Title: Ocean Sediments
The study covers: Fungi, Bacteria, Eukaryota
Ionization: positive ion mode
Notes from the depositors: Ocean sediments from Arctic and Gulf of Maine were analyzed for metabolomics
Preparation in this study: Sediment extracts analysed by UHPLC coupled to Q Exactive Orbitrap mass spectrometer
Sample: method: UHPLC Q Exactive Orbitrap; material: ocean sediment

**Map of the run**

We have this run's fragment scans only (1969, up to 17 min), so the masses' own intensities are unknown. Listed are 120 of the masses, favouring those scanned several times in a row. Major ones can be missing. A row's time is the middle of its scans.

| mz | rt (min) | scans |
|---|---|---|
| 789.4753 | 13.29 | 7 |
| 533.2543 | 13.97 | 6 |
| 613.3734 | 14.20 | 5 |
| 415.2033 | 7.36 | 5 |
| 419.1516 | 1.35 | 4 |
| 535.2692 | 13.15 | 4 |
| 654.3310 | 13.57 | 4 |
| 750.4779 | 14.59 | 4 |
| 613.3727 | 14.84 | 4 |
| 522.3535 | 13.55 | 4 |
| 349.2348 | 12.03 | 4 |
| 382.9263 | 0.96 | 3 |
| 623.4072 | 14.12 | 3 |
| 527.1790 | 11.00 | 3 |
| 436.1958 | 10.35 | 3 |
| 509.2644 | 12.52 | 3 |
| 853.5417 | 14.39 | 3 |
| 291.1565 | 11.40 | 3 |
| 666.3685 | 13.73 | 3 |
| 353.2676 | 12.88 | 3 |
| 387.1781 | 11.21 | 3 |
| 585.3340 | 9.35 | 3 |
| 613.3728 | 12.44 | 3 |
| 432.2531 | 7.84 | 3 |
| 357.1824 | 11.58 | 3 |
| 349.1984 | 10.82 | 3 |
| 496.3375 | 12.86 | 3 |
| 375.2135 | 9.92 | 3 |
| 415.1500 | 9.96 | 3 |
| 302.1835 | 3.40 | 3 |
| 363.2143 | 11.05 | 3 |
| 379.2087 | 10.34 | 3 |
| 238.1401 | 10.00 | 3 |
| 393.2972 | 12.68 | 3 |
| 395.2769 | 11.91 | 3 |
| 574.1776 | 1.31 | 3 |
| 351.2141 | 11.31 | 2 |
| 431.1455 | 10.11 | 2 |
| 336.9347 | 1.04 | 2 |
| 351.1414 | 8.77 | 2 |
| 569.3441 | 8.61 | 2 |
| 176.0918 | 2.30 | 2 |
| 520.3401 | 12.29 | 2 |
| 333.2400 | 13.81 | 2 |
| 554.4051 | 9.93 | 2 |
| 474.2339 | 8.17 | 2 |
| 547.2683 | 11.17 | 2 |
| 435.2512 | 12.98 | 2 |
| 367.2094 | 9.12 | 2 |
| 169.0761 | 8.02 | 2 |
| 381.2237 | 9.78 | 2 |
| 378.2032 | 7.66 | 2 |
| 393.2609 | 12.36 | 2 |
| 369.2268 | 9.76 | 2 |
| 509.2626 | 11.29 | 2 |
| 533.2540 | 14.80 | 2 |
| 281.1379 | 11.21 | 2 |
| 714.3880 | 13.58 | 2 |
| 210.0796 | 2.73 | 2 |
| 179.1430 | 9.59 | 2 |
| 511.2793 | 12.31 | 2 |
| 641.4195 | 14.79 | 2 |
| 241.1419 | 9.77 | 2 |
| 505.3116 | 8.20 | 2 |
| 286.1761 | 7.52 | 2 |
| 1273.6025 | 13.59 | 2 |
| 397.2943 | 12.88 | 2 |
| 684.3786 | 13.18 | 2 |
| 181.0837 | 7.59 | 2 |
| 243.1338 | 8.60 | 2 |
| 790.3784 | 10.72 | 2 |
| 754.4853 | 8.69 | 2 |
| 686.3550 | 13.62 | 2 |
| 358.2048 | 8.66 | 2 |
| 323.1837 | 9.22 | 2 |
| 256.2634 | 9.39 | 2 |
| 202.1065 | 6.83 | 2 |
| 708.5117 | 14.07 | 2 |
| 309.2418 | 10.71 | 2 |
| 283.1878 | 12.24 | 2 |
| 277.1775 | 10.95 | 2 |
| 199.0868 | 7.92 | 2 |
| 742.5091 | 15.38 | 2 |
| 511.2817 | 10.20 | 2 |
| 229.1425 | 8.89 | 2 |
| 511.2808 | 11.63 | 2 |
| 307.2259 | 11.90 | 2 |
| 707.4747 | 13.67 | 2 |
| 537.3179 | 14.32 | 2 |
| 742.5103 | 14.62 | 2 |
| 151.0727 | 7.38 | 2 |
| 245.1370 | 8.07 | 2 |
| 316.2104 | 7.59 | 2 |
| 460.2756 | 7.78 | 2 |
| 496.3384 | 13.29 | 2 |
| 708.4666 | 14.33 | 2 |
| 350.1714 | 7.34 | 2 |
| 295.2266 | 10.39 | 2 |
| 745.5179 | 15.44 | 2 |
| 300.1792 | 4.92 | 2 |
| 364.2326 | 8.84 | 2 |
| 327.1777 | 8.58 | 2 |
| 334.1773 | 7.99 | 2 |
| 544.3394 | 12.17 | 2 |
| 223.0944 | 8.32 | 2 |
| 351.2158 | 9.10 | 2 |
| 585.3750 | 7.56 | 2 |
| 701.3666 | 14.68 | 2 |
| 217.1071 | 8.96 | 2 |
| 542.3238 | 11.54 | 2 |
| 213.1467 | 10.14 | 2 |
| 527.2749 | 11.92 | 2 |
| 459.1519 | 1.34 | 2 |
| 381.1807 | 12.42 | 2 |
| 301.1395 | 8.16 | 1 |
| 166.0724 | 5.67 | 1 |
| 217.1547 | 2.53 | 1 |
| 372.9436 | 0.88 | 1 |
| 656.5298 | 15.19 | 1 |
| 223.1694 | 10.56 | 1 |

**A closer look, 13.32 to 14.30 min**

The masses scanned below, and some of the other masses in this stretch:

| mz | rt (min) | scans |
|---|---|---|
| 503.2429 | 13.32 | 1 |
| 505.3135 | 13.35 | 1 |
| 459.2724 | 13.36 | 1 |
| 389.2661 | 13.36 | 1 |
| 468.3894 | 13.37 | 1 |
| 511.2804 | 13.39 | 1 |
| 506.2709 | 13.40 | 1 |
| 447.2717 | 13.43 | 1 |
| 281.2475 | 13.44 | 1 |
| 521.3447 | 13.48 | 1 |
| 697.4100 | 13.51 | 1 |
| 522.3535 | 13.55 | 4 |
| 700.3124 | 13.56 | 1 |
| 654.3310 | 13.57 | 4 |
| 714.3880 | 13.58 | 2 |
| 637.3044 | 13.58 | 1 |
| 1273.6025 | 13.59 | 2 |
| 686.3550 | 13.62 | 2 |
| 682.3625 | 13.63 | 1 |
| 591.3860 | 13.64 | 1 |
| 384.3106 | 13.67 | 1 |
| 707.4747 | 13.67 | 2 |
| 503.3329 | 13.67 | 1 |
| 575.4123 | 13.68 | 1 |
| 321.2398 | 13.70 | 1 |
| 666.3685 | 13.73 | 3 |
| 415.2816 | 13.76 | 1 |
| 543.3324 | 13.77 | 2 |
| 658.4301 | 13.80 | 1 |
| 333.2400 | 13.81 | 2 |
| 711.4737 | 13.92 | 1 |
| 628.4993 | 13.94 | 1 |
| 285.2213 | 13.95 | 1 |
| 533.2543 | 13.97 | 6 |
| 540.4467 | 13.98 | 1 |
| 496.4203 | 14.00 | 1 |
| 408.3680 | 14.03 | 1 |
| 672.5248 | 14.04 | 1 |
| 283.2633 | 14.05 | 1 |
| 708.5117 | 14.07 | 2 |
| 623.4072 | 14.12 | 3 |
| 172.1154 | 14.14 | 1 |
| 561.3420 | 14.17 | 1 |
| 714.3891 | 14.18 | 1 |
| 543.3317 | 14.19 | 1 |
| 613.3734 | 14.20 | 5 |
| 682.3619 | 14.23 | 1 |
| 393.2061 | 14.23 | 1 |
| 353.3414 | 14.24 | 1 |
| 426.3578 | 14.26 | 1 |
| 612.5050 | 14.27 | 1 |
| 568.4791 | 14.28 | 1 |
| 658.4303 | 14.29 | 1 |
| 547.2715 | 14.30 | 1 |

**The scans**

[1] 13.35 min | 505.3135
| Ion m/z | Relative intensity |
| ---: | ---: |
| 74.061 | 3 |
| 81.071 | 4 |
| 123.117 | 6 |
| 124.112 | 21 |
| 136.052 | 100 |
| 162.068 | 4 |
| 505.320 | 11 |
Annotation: By mass alone: 124.112 C8H14N+, 123.117 C9H15+.

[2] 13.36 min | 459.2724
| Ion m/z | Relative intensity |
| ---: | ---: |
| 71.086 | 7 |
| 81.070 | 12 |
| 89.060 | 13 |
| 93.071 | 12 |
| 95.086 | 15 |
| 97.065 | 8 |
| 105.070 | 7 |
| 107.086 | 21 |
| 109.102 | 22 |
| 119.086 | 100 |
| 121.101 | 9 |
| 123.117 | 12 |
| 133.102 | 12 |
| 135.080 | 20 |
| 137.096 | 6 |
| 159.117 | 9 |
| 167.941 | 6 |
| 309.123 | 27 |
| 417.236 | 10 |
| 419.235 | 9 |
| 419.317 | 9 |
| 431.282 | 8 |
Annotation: Ranked ion formulas (unconfirmed): C20H44O9P+ 0.10. By mass alone: 135.080 C9H11O+, 119.086 C9H11+, 109.102 C8H13+, 107.086 C8H11+, 95.086 C7H11+.

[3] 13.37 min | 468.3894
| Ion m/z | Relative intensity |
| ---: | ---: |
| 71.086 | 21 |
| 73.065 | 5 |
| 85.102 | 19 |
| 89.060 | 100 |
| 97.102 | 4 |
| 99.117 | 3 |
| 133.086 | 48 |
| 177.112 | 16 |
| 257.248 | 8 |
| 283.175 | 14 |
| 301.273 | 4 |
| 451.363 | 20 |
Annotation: Assigned product ions: 451.363 C24H51O7+, 283.175 C12H27O7+, 85.102 C6H13+, 71.086 C5H11+. Tentatively Hexaethylene glycol monododecyl ether, CCCCCCCCCCCCOCCOCCOCCOCCOCCOCCO or a related isomer (C24H50O7, [M+NH4]+).

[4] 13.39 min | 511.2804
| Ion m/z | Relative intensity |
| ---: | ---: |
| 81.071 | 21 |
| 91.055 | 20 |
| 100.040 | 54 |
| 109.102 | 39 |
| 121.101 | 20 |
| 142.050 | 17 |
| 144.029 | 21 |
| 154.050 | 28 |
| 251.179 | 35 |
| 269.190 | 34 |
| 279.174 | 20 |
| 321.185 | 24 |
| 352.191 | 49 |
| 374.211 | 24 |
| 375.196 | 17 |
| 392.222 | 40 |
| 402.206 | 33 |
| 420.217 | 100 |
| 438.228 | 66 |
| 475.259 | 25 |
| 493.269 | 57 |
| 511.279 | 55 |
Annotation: Fragment formulas: 493.269 C29H37N2O5+, 438.228 C26H32NO5+, 420.217 C26H30NO4+. Ion formula C29H39N2O6+; adduct and structure open.

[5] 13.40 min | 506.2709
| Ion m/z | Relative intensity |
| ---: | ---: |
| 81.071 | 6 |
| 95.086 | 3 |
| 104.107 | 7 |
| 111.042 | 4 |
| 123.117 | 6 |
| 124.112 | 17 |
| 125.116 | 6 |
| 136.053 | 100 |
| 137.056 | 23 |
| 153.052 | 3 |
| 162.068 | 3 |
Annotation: By mass alone: 124.112 C8H14N+, 123.117 C9H15+, 104.107 C5H14NO+, 81.071 C6H9+.

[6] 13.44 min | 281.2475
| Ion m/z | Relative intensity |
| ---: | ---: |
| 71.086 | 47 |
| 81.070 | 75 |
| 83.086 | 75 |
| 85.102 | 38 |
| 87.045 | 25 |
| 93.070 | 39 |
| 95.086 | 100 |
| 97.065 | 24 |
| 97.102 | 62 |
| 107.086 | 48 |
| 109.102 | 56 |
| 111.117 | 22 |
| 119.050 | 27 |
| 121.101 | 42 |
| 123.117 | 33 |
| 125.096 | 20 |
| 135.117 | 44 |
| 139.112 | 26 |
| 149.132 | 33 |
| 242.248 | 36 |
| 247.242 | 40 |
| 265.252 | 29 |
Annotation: Assigned product ions: 95.086 C7H11+, 83.086 C6H11+, 81.070 C6H9+. Ion formula C18H33O2+; adduct and structure open.

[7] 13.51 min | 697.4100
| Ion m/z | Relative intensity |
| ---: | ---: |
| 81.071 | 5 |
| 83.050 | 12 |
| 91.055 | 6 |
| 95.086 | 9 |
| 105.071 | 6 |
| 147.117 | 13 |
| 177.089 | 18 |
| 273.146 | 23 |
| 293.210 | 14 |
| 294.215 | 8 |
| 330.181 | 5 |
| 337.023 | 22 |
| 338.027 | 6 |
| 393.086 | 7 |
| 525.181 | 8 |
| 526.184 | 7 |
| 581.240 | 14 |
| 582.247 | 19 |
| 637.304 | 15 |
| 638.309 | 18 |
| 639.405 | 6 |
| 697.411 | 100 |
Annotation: By mass alone: 147.117 C11H15+, 95.086 C7H11+, 91.055 C7H7+, 83.050 C5H7O+.

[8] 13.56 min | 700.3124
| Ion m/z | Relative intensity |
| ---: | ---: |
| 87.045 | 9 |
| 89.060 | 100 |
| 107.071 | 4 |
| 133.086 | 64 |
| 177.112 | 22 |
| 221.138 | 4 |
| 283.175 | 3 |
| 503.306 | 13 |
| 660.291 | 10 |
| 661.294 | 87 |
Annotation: By mass alone: 133.086 C6H13O3+, 89.060 C4H9O2+, 87.045 C4H7O2+.

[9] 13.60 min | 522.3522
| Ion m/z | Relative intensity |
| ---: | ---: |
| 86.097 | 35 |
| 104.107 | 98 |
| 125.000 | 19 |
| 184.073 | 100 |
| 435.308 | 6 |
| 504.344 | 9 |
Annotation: By mass alone: 104.107 C5H14NO+, 86.097 C5H12N+.

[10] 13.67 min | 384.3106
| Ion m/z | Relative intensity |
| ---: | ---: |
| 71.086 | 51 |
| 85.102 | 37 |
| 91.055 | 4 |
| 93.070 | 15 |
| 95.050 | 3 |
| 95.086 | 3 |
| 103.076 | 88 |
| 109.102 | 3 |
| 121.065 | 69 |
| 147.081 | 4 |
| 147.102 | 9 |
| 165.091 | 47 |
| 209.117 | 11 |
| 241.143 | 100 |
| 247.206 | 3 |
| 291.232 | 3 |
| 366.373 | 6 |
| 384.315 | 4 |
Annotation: Fragment formulas: 241.143 C13H21O4+, 103.076 C5H11O2+. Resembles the [M+NH4]+ spectrum of MG 18:3 (m/z 370.2952); the precursor differs by +CH2. So [M+NH4]+ of C22H38O4. Likely change: one more CH2 (methylated form or homolog). Treat the relationship as a lead only.

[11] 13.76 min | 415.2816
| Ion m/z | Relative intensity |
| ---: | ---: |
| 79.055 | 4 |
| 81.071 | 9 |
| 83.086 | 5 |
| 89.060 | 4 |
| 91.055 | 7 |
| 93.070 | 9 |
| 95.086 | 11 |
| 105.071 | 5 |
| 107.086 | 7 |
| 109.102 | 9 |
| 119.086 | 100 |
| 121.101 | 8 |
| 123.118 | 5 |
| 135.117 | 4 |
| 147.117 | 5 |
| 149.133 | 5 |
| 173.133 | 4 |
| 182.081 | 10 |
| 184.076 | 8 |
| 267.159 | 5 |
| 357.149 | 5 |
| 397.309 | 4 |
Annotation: Fragment formulas: 121.101 C9H13+, 119.086 C9H11+, 109.102 C8H13+, 95.086 C7H11+, 93.070 C7H9+, 81.071 C6H9+. Ion C24H40NaO4+, likely [M+Na]+ of C24H40O4; structure open.
Ranked candidates for C24H40O4 [M+Na]+: 0.17 Deoxycholic acid, CC(CCC(=O)O)C1CCC2C3CCC4CC(O)CCC4(C)C3CC(O)C12C; 0.07 CC(CCC(=O)O)C1CCC2C3CCC4(O)CC(O)CCC4(C)C3CCC12C; 0.06 CC(CC(O)C(=O)O)C1CCC2C3CCC4CC(O)CCC4(C)C3CCC12C; 0.06 Hyodeoxycholic acid, CC(CCC(=O)O)C1CCC2C3CC(O)C4CC(O)CCC4(C)C3CCC12C; 0.05 ChenoDeoxyCholic acid, CC(CCC(=O)O)C1CCC2C3C(O)CC4CC(O)CCC4(C)C3CCC12C; 0.59 not listed

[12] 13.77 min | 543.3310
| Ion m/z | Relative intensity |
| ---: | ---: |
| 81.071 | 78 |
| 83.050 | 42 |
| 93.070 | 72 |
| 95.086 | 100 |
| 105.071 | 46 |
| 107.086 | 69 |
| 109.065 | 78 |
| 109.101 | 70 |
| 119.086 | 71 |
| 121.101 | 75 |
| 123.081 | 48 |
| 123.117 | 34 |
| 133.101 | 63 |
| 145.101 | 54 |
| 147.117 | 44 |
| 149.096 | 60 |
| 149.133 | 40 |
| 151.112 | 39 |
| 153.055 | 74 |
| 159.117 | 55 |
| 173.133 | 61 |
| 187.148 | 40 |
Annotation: Fragments: 121.101 C9H13+, 109.065 C7H9O+, 95.086 C7H11+, 81.071 C6H9+. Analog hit: carbenoxolone | CC1(C(=O)O)CCC2(C)CCC3(C)C(=CC(=O)C4C5(C)CCC(OC(=O)CCC(=O)O)C(C)(C)C5CCC43C)C2C1 | [M+H]+ | delta -28.0313 | -C2H4. So [M+H]+ of C32H46O7. The formula is firmer than the structure.

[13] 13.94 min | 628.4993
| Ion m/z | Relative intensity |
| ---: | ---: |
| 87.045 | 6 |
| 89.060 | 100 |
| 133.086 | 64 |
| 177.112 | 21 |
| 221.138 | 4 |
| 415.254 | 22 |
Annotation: Assigned product ions: 415.254 C18H39O10+, 177.112 C8H17O4+, 133.086 C6H13O3+, 89.060 C4H9O2+, 87.045 C4H7O2+. Ion C32H70NO10+, likely [M+NH4]+ of C32H66O10; structure open. Likely class: Organooxygen compounds.
Ranked candidates for C32H66O10 [M+NH4]+: 0.50 CCCCCCCCCCCCCCOCCOCCOCCOCCOCCOCCOCCOCCOCCO; 0.50 not listed

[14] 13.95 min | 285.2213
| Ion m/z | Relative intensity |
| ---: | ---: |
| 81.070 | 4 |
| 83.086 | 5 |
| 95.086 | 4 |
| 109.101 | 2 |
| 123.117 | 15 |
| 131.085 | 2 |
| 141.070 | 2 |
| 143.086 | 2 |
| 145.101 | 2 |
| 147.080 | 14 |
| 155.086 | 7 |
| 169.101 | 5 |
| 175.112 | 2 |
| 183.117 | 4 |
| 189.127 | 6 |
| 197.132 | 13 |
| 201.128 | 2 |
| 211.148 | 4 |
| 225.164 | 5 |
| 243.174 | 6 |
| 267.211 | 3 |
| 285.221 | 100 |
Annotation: Assigned product ions: 147.080 C10H11O+, 123.117 C9H15+. Ion C20H29O+, likely [M+H]+ of C20H28O; structure open.
Ranked candidates for C20H28O [M+H]+: 0.49 7-Dehydroabietanone, CC(C)c1ccc2c(c1)C(=O)CC1C(C)(C)CCCC21C; 0.51 not listed

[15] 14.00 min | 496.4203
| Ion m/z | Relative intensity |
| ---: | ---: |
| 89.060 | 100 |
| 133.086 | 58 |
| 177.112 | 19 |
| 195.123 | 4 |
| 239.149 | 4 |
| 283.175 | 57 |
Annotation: Peaks explained: 283.175 C12H27O7+, 195.123 C8H19O5+. Ion C26H58NO7+, likely [M+NH4]+ of C26H54O7; structure open. Likely class: Organooxygen compounds.

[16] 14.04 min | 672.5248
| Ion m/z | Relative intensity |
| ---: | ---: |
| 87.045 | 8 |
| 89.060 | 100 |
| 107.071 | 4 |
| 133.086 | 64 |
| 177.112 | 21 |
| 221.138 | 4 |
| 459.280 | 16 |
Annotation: Fragments: 133.086 C6H13O3+, 89.060 C4H9O2+. Ion C34H74NO11+, likely [M+NH4]+ of C34H70O11; structure open.
Ranked candidates for C34H70O11 [M+NH4]+: 0.28 CCCCCCCCCCCCCCOCCOCCOCCOCCOCCOCCOCCOCCOCCOCCO; 0.05 CCCCCCCCCCCCC(C)OCCOCCOCCOCCOCCOCCOCCOCCOCCOCCO (in silico); 0.67 not listed

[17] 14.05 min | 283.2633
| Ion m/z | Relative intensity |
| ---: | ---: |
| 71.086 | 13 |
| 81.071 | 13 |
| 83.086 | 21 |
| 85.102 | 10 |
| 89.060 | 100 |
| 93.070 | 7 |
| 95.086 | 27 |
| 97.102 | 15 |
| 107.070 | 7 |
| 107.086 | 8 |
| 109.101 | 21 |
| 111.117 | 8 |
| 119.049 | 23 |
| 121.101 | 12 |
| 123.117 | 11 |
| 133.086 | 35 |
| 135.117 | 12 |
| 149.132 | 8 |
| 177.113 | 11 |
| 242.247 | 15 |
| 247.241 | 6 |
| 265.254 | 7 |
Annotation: Assigned product ions: 95.086 C7H11+, 83.086 C6H11+. Ion formula C18H35O2+; adduct and structure open.

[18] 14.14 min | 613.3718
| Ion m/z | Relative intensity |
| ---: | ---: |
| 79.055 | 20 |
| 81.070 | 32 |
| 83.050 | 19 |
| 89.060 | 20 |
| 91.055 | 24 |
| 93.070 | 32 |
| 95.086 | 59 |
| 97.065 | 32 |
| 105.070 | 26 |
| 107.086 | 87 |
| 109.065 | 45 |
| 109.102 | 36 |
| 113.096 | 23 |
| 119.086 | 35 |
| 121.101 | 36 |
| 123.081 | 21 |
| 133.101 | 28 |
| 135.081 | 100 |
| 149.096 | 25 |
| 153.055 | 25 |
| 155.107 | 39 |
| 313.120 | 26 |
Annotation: Fragments: 135.081 C9H11O+, 121.101 C9H13+, 109.102 C8H13+, 109.065 C7H9O+, 107.086 C8H11+, 95.086 C7H11+. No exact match. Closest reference: carbenoxolone, CC1(C(=O)O)CCC2(C)CCC3(C)C(=CC(=O)C4C5(C)CCC(OC(=O)CCC(=O)O)C(C)(C)C5CCC43C)C2C1 ([M+H]+ 571.3629), shifted by +42.0106 (+C2H2O). So [M+H]+ of C36H52O8. Treat the relationship as a lead only.

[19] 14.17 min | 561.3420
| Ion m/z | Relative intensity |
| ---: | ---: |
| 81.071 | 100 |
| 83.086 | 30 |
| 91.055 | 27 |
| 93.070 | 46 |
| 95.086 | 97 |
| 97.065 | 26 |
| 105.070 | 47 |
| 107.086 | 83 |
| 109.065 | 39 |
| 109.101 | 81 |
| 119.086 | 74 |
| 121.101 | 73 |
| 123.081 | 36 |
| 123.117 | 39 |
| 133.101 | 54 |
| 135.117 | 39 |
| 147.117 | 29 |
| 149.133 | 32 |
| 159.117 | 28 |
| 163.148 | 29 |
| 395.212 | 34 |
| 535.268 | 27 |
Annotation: Fragments: 107.086 C8H11+, 95.086 C7H11+, 81.071 C6H9+. Ion formula C32H49O8+; adduct and structure open.

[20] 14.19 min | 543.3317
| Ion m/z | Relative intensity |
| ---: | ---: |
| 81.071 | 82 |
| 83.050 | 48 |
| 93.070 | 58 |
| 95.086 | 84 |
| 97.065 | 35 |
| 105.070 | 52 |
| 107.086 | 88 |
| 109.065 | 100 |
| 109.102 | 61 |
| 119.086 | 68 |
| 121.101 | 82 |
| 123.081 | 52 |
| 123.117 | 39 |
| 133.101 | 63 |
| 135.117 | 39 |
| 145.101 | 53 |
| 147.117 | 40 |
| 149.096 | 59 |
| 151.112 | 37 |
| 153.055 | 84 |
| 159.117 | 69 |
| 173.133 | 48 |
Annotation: Assigned ions: 109.065 C7H9O+, 107.086 C8H11+, 95.086 C7H11+, 81.071 C6H9+. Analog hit: carbenoxolone | CC1(C(=O)O)CCC2(C)CCC3(C)C(=CC(=O)C4C5(C)CCC(OC(=O)CCC(=O)O)C(C)(C)C5CCC43C)C2C1 | [M+H]+ | delta -28.0313 | -C2H4. So [M+H]+ of C32H46O7. The link is tentative.

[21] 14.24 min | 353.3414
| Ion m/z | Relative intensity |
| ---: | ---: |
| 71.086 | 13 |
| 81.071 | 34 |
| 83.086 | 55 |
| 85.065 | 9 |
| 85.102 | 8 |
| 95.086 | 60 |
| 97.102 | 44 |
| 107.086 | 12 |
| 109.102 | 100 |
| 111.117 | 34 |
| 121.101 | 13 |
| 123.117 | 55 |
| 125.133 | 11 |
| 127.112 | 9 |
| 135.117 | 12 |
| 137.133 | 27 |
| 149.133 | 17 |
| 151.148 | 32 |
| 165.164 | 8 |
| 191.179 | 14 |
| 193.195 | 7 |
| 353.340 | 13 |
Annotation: Fragment formulas: 123.117 C9H15+, 111.117 C8H15+, 109.102 C8H13+, 97.102 C7H13+, 95.086 C7H11+, 83.086 C6H11+. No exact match. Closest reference: FA 22:1 ([M+H]+ 339.3258), shifted by +14.0157 (+CH2). Ion C23H45O2+, neutral C23H44O2. Likely change: one more CH2 (methylated form or homolog). The formula is firmer than the structure.

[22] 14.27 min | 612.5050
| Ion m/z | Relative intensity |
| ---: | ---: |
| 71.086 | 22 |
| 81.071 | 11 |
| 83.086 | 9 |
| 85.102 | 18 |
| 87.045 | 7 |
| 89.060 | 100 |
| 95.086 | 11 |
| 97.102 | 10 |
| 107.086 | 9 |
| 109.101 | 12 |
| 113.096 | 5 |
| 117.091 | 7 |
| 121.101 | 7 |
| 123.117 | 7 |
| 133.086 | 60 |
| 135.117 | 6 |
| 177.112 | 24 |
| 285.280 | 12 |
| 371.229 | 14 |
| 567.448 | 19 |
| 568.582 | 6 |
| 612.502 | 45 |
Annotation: Assigned ions: 567.448 C30H63O9+, 371.229 C16H35O9+, 285.280 C18H37O2+, 109.101 C8H13+, 85.102 C6H13+, 71.086 C5H11+. Ion C32H70NO9+, likely [M+NH4]+ of C32H66O9; structure open. Likely class: Organooxygen compounds.
Ranked candidates for C32H66O9 [M+NH4]+: 0.50 CCCCCCCCCCCCCCCCOCCOCCOCCOCCOCCOCCOCCOCCO; 0.50 not listed

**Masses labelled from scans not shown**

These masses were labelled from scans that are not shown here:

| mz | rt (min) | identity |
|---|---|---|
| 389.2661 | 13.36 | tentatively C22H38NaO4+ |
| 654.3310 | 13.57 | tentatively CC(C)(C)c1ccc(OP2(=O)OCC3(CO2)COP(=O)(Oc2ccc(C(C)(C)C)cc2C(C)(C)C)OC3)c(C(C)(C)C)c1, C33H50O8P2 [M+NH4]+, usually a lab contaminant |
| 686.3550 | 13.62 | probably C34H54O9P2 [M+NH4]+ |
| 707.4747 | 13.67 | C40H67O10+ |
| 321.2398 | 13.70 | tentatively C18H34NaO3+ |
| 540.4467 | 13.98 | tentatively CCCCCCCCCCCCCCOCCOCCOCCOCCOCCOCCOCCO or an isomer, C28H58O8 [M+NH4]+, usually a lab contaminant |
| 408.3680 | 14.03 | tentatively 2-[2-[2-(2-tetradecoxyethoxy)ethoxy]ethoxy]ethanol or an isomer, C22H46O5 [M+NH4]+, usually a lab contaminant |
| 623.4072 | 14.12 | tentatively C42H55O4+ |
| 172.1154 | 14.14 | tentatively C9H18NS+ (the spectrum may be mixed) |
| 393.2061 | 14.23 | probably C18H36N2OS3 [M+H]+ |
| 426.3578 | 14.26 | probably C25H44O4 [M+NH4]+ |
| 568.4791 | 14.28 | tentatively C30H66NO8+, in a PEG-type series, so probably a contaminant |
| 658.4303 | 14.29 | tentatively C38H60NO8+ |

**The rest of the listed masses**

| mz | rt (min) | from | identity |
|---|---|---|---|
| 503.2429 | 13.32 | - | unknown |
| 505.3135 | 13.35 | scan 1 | unknown |
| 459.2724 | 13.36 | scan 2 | unknown |
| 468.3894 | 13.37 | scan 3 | tentatively Hexaethylene glycol monododecyl ether or an isomer, C24H50O7 [M+NH4]+, usually a lab contaminant |
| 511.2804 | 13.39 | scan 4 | C29H39N2O6+ |
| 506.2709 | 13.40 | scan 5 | unknown |
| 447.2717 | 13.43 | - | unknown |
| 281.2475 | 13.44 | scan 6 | C18H33O2+ |
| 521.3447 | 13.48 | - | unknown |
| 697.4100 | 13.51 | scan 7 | unknown |
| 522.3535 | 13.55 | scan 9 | unknown |
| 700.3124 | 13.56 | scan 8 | unknown |
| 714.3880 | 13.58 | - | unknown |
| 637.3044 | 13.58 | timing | probably [M+H]+ of the molecule that gives 654.3310 (C33H50O8P2), usually a lab contaminant |
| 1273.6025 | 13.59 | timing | probably [2M+H]+ of the molecule that gives 654.3310 (C33H50O8P2), usually a lab contaminant |
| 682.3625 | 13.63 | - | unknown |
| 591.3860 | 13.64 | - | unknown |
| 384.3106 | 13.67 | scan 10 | probably C22H38O4 [M+NH4]+ |
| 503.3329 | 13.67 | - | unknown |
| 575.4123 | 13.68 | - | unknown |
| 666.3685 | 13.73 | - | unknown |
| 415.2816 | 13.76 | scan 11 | probably C24H40O4 [M+Na]+ |
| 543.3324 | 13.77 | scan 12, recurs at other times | probably C32H46O7 [M+H]+ (perhaps background, or a peak's tail) |
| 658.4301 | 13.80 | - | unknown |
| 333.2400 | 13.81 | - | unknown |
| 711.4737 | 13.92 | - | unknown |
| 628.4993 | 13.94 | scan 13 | probably C32H66O10 [M+NH4]+, in a PEG-type series, so probably a contaminant |
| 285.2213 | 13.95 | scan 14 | probably C20H28O [M+H]+ |
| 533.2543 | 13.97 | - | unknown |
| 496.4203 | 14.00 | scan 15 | probably C26H54O7 [M+NH4]+, in a PEG-type series, so probably a contaminant |
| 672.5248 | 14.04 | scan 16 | probably C34H70O11 [M+NH4]+, in a PEG-type series, so probably a contaminant |
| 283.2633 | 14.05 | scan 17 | C18H35O2+ |
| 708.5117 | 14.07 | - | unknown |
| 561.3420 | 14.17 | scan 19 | C32H49O8+ |
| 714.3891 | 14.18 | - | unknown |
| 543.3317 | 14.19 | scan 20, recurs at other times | probably C32H46O7 [M+H]+ (perhaps background, or a peak's tail) |
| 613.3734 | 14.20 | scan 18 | probably C36H52O8 [M+H]+ |
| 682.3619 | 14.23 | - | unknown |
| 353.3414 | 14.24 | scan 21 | probably C23H44O2 [M+H]+ |
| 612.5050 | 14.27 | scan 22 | probably C32H66O9 [M+NH4]+, in a PEG-type series, so probably a contaminant |
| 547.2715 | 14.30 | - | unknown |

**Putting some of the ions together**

- At 13.57 min, 3 masses probably come from one molecule, tentatively CC(C)(C)c1ccc(OP2(=O)OCC3(CO2)COP(=O)(Oc2ccc(C(C)(C)C)cc2C(C)(C)C)OC3)c(C(C)(C)C)c1 (C33H50O8P2), usually a lab contaminant: 654.3310 [M+NH4]+, 637.3044 [M+H]+ and 1273.6025 [2M+H]+.